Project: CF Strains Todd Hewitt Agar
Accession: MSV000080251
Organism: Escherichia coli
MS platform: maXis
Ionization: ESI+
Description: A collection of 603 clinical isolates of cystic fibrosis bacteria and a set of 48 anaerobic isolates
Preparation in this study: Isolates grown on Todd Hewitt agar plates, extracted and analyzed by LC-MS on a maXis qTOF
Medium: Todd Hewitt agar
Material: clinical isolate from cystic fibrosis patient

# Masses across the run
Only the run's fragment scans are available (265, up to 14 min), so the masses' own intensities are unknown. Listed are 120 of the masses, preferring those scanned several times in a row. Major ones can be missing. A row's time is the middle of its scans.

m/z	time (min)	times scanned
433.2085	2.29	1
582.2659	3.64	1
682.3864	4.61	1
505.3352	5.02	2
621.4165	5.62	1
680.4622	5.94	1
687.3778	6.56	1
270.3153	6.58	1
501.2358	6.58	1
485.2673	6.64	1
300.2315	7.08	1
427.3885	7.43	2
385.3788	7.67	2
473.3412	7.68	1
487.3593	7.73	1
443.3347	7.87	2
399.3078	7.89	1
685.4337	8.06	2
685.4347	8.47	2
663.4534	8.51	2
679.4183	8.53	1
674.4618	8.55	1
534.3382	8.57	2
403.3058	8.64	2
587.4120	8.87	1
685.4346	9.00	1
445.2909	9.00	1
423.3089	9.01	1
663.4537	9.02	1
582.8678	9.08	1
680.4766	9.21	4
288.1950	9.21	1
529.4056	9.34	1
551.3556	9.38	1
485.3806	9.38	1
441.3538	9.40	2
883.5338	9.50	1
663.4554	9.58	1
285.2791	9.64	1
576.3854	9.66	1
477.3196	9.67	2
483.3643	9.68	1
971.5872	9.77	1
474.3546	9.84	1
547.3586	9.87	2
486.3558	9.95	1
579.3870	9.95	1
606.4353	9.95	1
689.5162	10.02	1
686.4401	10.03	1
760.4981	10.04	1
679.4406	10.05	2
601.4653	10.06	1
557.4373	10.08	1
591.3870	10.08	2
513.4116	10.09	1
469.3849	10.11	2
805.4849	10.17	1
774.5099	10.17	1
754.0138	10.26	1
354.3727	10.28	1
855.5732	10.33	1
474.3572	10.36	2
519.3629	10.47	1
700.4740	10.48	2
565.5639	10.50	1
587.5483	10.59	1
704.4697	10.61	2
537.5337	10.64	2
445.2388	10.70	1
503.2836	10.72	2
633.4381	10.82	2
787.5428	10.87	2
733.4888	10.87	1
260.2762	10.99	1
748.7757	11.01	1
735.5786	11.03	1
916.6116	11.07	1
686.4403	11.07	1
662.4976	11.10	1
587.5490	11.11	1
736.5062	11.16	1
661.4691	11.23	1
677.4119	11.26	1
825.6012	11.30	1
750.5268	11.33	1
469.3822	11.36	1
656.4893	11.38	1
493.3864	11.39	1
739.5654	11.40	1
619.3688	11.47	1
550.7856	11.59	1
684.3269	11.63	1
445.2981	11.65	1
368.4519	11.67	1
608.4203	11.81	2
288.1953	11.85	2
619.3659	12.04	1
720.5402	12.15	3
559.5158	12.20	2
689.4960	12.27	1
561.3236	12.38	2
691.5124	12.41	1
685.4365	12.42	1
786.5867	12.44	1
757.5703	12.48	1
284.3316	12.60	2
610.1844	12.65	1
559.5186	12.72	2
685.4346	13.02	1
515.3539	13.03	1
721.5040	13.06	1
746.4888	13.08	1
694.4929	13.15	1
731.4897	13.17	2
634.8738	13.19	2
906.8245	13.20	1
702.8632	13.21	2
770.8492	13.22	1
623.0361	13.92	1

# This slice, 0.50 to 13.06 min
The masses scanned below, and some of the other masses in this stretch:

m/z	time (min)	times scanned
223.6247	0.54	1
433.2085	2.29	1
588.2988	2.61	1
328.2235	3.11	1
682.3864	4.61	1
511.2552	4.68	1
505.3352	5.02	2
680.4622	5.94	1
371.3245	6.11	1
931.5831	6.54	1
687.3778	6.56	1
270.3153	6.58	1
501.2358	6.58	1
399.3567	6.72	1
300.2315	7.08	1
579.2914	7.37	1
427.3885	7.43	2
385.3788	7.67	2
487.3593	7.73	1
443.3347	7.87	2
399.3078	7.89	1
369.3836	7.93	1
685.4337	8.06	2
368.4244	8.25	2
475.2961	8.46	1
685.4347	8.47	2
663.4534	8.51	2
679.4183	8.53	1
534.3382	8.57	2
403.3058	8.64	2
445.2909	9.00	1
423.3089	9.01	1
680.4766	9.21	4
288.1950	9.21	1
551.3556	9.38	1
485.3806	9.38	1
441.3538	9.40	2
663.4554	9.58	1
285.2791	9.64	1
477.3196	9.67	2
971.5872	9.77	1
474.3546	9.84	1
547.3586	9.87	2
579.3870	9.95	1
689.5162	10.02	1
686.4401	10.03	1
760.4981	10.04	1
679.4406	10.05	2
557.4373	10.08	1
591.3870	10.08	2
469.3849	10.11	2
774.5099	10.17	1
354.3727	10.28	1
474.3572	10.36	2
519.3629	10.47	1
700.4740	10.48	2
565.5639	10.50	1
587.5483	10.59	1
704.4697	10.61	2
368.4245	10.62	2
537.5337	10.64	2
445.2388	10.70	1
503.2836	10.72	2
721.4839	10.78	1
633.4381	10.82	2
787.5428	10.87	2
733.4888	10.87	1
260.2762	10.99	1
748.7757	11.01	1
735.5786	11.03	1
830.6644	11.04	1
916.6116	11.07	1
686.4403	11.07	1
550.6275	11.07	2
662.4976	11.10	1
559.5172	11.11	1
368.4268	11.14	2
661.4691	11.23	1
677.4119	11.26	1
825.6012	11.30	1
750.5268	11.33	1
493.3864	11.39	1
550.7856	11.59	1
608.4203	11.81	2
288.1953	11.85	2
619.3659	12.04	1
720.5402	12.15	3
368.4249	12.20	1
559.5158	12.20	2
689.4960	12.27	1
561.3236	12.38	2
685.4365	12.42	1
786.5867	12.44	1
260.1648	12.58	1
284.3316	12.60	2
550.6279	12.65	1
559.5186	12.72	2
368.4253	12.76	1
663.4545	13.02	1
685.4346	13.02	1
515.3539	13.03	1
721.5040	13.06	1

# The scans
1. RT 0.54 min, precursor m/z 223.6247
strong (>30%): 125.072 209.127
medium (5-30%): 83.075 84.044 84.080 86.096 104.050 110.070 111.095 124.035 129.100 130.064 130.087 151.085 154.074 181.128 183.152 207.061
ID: Not annotated.

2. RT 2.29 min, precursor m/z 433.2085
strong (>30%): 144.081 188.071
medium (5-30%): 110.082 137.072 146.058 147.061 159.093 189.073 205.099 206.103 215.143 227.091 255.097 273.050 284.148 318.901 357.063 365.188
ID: By mass alone: 144.081 C10H10N+.

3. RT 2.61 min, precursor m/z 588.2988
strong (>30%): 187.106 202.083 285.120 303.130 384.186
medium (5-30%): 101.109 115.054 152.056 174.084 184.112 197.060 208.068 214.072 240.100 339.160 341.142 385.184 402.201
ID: Likely formula C24H41N7O10 ([M+H]+, ion C24H42N7O10+). Class: Carboxylic acids and derivatives. A better scan would help confirm this.
Assigned peaks: 115.054 C9H7+; 184.112 C13H14N+; 187.106 C8H15N2O3+; 197.060 C13H9O2+; 214.072 C10H8N5O+; 402.201 C21H28N3O5+

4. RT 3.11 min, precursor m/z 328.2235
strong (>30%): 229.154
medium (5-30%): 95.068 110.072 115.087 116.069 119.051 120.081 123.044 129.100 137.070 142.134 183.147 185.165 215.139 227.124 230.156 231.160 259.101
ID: Tentative formulas, best first: C16H30N3O4+, score 0.19. By mass alone: 120.081 C8H10N+, 116.069 C5H10NO2+, 115.087 C5H11N2O+. Possible markers: 120.081 (phenylalanine immonium).

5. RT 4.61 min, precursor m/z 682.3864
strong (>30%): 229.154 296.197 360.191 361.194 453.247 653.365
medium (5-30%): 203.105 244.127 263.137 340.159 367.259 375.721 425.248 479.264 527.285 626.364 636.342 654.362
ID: Neutral losses: C2H6O to 636.342.

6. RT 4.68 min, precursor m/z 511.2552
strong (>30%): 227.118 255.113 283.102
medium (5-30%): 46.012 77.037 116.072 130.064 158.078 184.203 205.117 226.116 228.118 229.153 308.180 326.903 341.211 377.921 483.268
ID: Likely formula C27H34N4O6 ([M+H]+, ion C27H35N4O6+). A better scan would help confirm this.
Assigned peaks: 77.037 C6H5+; 130.064 C9H8N+; 205.117 C8H17N2O4+; 227.118 C14H15N2O+; 228.118 C6H18N3O6+; 229.153 C11H21N2O3+; 255.113 C15H15N2O2+; 283.102 C11H15N4O5+; 308.180 C12H26N3O6+; 341.211 C22H29O3+ (C5H6N4O3 lost)

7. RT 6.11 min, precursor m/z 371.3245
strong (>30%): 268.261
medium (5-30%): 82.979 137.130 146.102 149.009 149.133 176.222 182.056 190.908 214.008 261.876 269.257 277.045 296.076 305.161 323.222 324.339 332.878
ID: Ion formula probably C21H43N2O3+. A better scan would help confirm this.
Assigned peaks: 149.133 C11H17+; 268.261 C17H34NO+ (C4H9NO2 lost); 269.257 C16H33N2O+ (C5H10O2 lost)

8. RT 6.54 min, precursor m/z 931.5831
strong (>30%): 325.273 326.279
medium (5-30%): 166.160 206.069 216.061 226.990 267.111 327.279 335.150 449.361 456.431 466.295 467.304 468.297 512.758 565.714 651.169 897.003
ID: Ion formula probably C44H89N2O14P2+. A better scan would help confirm this.
Assigned peaks: 206.069 C4H18NO4P2+; 216.061 C5H15NO6P+

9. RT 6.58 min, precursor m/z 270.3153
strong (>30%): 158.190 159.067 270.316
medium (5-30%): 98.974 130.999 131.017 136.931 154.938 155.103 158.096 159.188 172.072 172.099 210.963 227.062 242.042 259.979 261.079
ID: Ion formula probably C18H40N+. Much of the strong signal is not assigned to this ion.

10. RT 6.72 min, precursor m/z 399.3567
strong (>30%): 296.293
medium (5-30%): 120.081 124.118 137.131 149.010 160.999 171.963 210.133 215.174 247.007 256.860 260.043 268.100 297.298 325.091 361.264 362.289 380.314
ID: Likely formula C23H46N2O3 ([M+H]+, ion C23H47N2O3+). Much of the strong signal is not assigned to this ion.

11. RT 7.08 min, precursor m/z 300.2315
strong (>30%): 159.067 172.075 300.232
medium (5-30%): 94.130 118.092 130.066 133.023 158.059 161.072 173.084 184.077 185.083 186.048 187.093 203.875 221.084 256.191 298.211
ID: [M+H]+ of C20H29NO; a weak lead is 2-Undecyl-4(1H)-quinolinone, CCCCCCCCCCCc1cc(=O)c2ccccc2[nH]1 or something close to it.
Assigned peaks: 130.066 C9H8N+ (C11H22O lost); 158.059 C10H8NO+ (C10H22 lost); 172.075 C11H10NO+ (C9H20 lost); 300.232 precursor

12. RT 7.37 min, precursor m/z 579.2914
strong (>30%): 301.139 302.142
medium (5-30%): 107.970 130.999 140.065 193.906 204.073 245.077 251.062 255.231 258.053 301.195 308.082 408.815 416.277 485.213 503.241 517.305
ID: Ion formula probably C32H44NaO8+. This ion alone may not settle the call.
Assigned peaks: 245.077 C12H14NaO4+; 255.231 C16H31O2+; 301.139 C16H22NaO4+

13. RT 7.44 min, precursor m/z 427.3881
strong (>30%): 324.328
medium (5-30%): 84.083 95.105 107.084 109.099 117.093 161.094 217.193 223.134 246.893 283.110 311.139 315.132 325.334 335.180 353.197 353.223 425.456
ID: Ion formula probably C25H51N2O3+.
Possible structures for C25H50N2O3 [M+H]+ (probability): carboxymethyl-dimethyl-[3-(octadecanoylamino)propyl]azanium, CCCCCCCCCCCCCCCCCC(=O)NCCC[N+](C)(C)CC(=O)[O-]: 38%; CC(C)CCCCCCCCCCCCCCC(=O)NCCC[N+](C)(C)CC(=O)[O-]: 7%; something else: 55%
Assigned peaks: 107.084 C8H11+; 161.094 C11H13O+; 217.193 C16H25+; 223.134 C13H19O3+; 324.328 C21H42NO+ (C4H9NO2 lost)

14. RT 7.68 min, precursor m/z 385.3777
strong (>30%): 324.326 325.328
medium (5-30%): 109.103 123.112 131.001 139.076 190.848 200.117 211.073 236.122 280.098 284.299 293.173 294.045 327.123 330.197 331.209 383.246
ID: Composition C23H49N2O2+; not identified further. A better scan would help confirm this. Much of the strong signal is not assigned to this ion.

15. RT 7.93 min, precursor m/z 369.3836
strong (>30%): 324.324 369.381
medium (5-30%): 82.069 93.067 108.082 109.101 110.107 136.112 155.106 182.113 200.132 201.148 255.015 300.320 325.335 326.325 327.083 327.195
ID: Ion formula probably C23H49N2O+.

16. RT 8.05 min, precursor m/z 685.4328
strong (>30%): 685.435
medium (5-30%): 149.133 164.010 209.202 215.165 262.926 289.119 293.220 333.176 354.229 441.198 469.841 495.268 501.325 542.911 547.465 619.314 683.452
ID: Ion formula probably C42H63NaO4P+. This ion alone may not settle the call.

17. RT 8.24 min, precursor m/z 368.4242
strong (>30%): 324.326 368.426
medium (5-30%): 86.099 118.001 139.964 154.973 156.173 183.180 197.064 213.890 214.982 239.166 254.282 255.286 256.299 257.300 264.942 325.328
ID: Ion formula probably C25H54N+. Much of the strong signal is not assigned to this ion.

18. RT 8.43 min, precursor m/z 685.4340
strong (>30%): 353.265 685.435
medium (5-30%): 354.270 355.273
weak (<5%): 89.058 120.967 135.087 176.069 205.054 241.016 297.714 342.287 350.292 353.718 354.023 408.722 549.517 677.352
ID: Composition C42H63NaO4P+; not identified further. This ion alone may not settle the call.

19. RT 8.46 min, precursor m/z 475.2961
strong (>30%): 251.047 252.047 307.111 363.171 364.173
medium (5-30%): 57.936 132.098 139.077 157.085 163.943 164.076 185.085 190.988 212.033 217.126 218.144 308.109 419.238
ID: Ion formula probably C28H44O4P+.
Possible structures for C28H43O4P [M+H]+ (probability): bis(4-tert-butylphenyl) 2-ethylhexyl phosphate, CCCCC(CC)COP(=O)(Oc1ccc(C(C)(C)C)cc1)Oc1ccc(C(C)(C)C)cc1: 20%; CC(C)(C)CC(C)(C)c1ccc(OP(=O)(O)Oc2ccc(C(C)(C)CC(C)(C)C)cc2)cc1: 17%; bis(2,4-ditert-butylphenyl) hydrogen phosphate, CC(C)(C)c1ccc(OP(=O)(O)Oc2ccc(C(C)(C)C)cc2C(C)(C)C)c(C(C)(C)C)c1: 4%; something else: 59%
Assigned peaks: 307.111 C16H20O4P+ (C12H24 lost); 363.171 C20H28O4P+ (C8H16 lost)

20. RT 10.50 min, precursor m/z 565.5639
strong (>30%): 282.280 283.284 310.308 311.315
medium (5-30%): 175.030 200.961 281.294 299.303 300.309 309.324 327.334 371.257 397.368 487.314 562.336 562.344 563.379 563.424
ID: Composition C36H73N2O2+; not identified further. A better scan would help confirm this.

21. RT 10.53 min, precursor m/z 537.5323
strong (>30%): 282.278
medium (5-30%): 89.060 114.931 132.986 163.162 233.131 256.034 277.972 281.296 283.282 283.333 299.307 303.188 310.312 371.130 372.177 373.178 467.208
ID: Likely formula C34H68N2O2 ([M+H]+, ion C34H69N2O2+). A better scan would help confirm this.
Possible structures for C34H68N2O2 [M+H]+ (probability): N-[2-(hexadecanoylamino)ethyl]hexadecanamide, CCCCCCCCCCCCCCCC(=O)NCCNC(=O)CCCCCCCCCCCCCCC: 21%; 2-hexyl-N-[2-(2-hexyldecanoylamino)ethyl]decanamide, CCCCCCCCC(CCCCCC)C(=O)NCCNC(=O)C(CCCCCC)CCCCCCCC: 4%; something else: 75%
Assigned peaks: 281.296 C18H37N2+; 282.278 C18H36NO+; 283.333 C20H43+; 299.307 C18H39N2O+; 310.312 C20H40NO+

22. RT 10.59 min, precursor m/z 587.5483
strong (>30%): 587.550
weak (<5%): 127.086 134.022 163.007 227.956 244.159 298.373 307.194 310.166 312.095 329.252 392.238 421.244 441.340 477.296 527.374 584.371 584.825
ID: Ion formula probably C36H72N2NaO2+. This ion alone may not settle the call.

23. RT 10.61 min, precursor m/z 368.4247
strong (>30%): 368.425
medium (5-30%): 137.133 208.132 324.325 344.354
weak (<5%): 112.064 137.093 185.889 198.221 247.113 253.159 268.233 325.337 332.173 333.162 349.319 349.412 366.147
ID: Ion formula probably C25H54N+. A better scan would help confirm this.

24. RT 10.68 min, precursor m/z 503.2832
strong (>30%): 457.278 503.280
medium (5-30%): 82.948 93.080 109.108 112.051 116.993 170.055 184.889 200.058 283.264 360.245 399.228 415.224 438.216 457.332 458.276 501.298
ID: Neutral losses: CH2O2 to 457.278.

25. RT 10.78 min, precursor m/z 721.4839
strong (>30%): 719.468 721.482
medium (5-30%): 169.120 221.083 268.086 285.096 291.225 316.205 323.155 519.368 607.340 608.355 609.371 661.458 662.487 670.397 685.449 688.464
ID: Ion formula probably C39H71NaO8P+. This ion alone may not settle the call.

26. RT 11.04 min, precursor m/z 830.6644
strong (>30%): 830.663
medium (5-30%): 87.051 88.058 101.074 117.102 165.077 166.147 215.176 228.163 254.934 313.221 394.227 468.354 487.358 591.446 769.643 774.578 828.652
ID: Ion formula probably C47H93NO8P+.

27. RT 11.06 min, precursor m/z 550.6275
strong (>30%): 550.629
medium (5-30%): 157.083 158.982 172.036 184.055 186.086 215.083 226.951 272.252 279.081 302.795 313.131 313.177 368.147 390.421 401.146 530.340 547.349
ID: Ion formula probably C38H80N+.

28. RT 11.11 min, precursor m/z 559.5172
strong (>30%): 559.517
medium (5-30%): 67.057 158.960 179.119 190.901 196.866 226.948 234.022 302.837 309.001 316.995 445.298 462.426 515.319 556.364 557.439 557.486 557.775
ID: Ion formula probably C34H68N2NaO2+. This ion alone may not settle the call. Much of the strong signal is not assigned to this ion.

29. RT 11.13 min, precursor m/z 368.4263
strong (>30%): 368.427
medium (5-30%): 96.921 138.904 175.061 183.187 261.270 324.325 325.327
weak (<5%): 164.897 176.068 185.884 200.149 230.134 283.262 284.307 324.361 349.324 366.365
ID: Ion formula probably C25H54N+. A better scan would help confirm this.

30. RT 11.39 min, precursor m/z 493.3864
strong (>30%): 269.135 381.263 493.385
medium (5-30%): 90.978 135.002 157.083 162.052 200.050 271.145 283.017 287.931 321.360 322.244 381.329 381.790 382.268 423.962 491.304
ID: Ion formula probably C28H54NaO5+. A better scan would help confirm this.

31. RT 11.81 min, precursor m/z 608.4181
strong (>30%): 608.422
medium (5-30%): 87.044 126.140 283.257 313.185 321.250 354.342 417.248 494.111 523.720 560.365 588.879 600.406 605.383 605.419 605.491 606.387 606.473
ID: Ion formula probably C36H60NNaO3P+. This ion alone may not settle the call.

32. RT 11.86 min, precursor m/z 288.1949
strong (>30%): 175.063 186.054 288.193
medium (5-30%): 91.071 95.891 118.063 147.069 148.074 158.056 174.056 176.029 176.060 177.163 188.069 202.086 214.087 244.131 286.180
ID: Composition C18H26NO2+; not identified further.

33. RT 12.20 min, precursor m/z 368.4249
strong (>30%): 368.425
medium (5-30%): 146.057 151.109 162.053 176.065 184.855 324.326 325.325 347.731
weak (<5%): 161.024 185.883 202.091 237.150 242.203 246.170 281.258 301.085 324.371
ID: Ion formula probably C25H54N+. A better scan would help confirm this.

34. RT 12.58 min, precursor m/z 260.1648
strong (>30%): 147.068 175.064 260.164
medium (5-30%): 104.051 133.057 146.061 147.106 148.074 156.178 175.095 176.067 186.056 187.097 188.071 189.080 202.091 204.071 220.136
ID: Composition C16H22NO2+; not identified further. A better scan would help confirm this.

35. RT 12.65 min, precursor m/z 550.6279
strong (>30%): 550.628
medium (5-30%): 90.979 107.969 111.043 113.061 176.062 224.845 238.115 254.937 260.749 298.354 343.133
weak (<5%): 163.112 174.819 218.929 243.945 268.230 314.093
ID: Ion formula probably C38H80N+.

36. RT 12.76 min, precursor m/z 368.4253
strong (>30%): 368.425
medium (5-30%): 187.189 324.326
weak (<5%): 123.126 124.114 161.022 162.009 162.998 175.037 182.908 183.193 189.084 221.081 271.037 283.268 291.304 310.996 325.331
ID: Ion formula probably C25H54N+.

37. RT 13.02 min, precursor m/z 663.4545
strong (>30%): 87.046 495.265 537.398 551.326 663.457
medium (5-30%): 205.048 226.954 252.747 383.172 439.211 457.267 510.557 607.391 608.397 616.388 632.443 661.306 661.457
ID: [M+H]+ of C42H63O4P; a weak lead is Tris(2,4-di-tert-butylphenyl)phosphate, CC(C)(C)c1ccc(OP(=O)(Oc2ccc(C(C)(C)C)cc2C(C)(C)C)Oc2ccc(C(C)(C)C)cc2C(C)(C)C)c(C(C)(C)C)c1 or something close to it. Much of the strong signal is not assigned to this ion.

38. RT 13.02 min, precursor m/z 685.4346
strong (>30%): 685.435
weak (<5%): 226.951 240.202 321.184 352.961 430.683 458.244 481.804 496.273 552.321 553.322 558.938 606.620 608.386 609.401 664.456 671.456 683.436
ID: Appears at about the same time as scan 37, and the two masses fit one molecule, C42H63O4P, as [M+H]+ there and [M+Na]+ here. So this ion is probably C42H63NaO4P+.

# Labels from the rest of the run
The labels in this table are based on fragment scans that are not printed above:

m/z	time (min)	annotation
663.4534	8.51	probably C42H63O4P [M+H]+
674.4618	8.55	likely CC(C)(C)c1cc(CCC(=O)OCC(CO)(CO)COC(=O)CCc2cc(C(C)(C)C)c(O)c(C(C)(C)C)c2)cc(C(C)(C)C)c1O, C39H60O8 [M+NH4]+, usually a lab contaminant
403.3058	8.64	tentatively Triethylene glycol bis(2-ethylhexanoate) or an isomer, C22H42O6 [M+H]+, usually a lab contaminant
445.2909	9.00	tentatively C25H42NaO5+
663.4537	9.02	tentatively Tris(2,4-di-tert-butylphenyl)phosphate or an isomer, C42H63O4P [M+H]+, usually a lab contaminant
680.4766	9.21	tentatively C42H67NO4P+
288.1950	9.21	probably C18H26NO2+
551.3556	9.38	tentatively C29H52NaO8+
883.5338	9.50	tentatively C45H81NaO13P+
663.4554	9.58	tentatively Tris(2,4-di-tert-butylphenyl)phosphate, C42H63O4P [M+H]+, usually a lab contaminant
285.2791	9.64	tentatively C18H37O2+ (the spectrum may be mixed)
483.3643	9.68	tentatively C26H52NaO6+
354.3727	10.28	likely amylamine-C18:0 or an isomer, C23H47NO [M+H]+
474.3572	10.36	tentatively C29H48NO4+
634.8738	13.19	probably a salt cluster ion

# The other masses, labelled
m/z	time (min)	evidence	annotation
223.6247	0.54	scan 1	not assigned
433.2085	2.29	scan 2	not assigned
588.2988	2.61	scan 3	probably C24H41N7O10 [M+H]+
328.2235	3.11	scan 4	not assigned
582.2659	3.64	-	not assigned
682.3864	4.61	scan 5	not assigned
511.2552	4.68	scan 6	probably C27H34N4O6 [M+H]+
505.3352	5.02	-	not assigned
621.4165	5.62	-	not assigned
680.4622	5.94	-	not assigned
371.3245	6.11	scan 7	tentatively C21H43N2O3+
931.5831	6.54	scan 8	tentatively C44H89N2O14P2+
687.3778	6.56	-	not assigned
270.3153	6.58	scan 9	tentatively C18H40N+ (the spectrum may be mixed)
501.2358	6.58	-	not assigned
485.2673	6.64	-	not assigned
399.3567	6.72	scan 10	probably C23H46N2O3 [M+H]+ (the spectrum may be mixed)
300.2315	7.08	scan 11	tentatively 2-Undecyl-4(1H)-quinolinone or an isomer, C20H29NO [M+H]+
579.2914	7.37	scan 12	tentatively C32H44NaO8+
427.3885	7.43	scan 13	tentatively C25H51N2O3+
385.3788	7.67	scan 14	probably C23H49N2O2+ (the spectrum may be mixed)
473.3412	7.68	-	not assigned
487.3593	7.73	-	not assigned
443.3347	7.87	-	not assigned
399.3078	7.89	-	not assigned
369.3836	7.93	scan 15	tentatively C23H49N2O+
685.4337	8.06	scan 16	tentatively C42H63NaO4P+
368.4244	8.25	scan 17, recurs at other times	tentatively C25H54N+ (the spectrum may be mixed) (perhaps background, or a peak's tail)
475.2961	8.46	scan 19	tentatively C28H44O4P+
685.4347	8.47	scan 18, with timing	probably [M+Na]+ of the molecule that gives 663.4534 (C42H63O4P)
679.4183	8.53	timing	probably [M+Na]+ of the molecule that gives 674.4618 (C39H60O8), usually a lab contaminant
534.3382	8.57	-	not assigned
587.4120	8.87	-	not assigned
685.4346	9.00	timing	probably [M+Na]+ of the molecule that gives 663.4537 (tentatively Tris(2,4-di-tert-butylphenyl)phosphate or an isomer), usually a lab contaminant
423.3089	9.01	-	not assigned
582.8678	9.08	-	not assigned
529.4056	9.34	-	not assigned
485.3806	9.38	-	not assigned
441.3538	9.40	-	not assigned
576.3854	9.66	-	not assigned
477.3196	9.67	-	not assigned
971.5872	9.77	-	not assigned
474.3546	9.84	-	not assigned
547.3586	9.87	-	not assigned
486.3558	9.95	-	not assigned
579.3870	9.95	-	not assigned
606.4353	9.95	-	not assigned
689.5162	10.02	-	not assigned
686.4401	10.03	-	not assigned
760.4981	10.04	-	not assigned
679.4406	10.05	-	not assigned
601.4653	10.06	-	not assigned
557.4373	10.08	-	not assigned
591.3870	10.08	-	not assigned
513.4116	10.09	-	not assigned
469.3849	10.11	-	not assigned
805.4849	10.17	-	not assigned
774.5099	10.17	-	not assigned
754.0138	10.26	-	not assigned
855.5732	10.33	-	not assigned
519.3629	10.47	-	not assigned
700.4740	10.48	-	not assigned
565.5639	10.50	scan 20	probably C36H73N2O2+
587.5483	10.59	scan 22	tentatively C36H72N2NaO2+
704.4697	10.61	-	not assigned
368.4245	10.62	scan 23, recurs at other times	tentatively C25H54N+ (perhaps background, or a peak's tail)
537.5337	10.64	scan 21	probably C34H68N2O2 [M+H]+
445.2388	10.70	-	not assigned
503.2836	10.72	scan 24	not assigned
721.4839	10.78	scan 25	tentatively C39H71NaO8P+
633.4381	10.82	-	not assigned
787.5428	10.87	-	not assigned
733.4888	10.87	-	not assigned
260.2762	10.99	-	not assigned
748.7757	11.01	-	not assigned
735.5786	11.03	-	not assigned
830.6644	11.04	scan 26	tentatively C47H93NO8P+
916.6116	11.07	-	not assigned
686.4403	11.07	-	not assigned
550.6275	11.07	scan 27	tentatively C38H80N+
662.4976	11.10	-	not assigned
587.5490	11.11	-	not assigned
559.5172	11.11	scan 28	tentatively C34H68N2NaO2+ (the spectrum may be mixed)
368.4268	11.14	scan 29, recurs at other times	tentatively C25H54N+ (perhaps background, or a peak's tail)
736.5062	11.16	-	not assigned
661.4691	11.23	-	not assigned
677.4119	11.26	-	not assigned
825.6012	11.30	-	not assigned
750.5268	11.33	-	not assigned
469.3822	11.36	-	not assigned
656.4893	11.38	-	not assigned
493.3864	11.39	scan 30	tentatively C28H54NaO5+
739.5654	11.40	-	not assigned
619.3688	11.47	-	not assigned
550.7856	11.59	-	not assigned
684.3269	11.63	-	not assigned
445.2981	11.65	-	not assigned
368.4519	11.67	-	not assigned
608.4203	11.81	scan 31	tentatively C36H60NNaO3P+
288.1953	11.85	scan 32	probably C18H26NO2+
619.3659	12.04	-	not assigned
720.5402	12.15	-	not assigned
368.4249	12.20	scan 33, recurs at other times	tentatively C25H54N+ (perhaps background, or a peak's tail)
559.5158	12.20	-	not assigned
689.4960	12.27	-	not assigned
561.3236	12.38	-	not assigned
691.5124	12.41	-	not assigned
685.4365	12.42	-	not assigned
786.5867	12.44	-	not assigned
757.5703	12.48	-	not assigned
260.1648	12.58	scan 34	probably C16H22NO2+
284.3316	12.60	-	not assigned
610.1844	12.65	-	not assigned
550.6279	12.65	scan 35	tentatively C38H80N+
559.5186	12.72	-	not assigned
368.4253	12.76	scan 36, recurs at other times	tentatively C25H54N+ (perhaps background, or a peak's tail)
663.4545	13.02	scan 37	tentatively Tris(2,4-di-tert-butylphenyl)phosphate or an isomer, C42H63O4P [M+H]+ (the spectrum may be mixed), usually a lab contaminant
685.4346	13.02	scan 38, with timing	probably [M+Na]+ of the molecule that gives 663.4545 (tentatively Tris(2,4-di-tert-butylphenyl)phosphate or an isomer), usually a lab contaminant
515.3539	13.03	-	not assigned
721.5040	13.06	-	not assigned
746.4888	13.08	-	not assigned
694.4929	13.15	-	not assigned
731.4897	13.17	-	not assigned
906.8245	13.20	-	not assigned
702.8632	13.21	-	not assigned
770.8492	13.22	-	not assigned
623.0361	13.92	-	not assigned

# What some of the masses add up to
- At 8.51 min, 2 masses probably come from one molecule, C42H63O4P: 663.4534 [M+H]+ and 685.4347 [M+Na]+.
- At 8.55 min, 2 masses probably come from one molecule, likely CC(C)(C)c1cc(CCC(=O)OCC(CO)(CO)COC(=O)CCc2cc(C(C)(C)C)c(O)c(C(C)(C)C)c2)cc(C(C)(C)C)c1O (C39H60O8), usually a lab contaminant: 674.4618 [M+NH4]+ and 679.4183 [M+Na]+.
- At 9.02 min, 2 masses probably come from one molecule, tentatively Tris(2,4-di-tert-butylphenyl)phosphate or an isomer (C42H63O4P), usually a lab contaminant: 663.4537 [M+H]+ and 685.4346 [M+Na]+.
- At 13.02 min, 2 masses probably come from one molecule, tentatively Tris(2,4-di-tert-butylphenyl)phosphate or an isomer (C42H63O4P), usually a lab contaminant: 663.4545 [M+H]+ and 685.4346 [M+Na]+.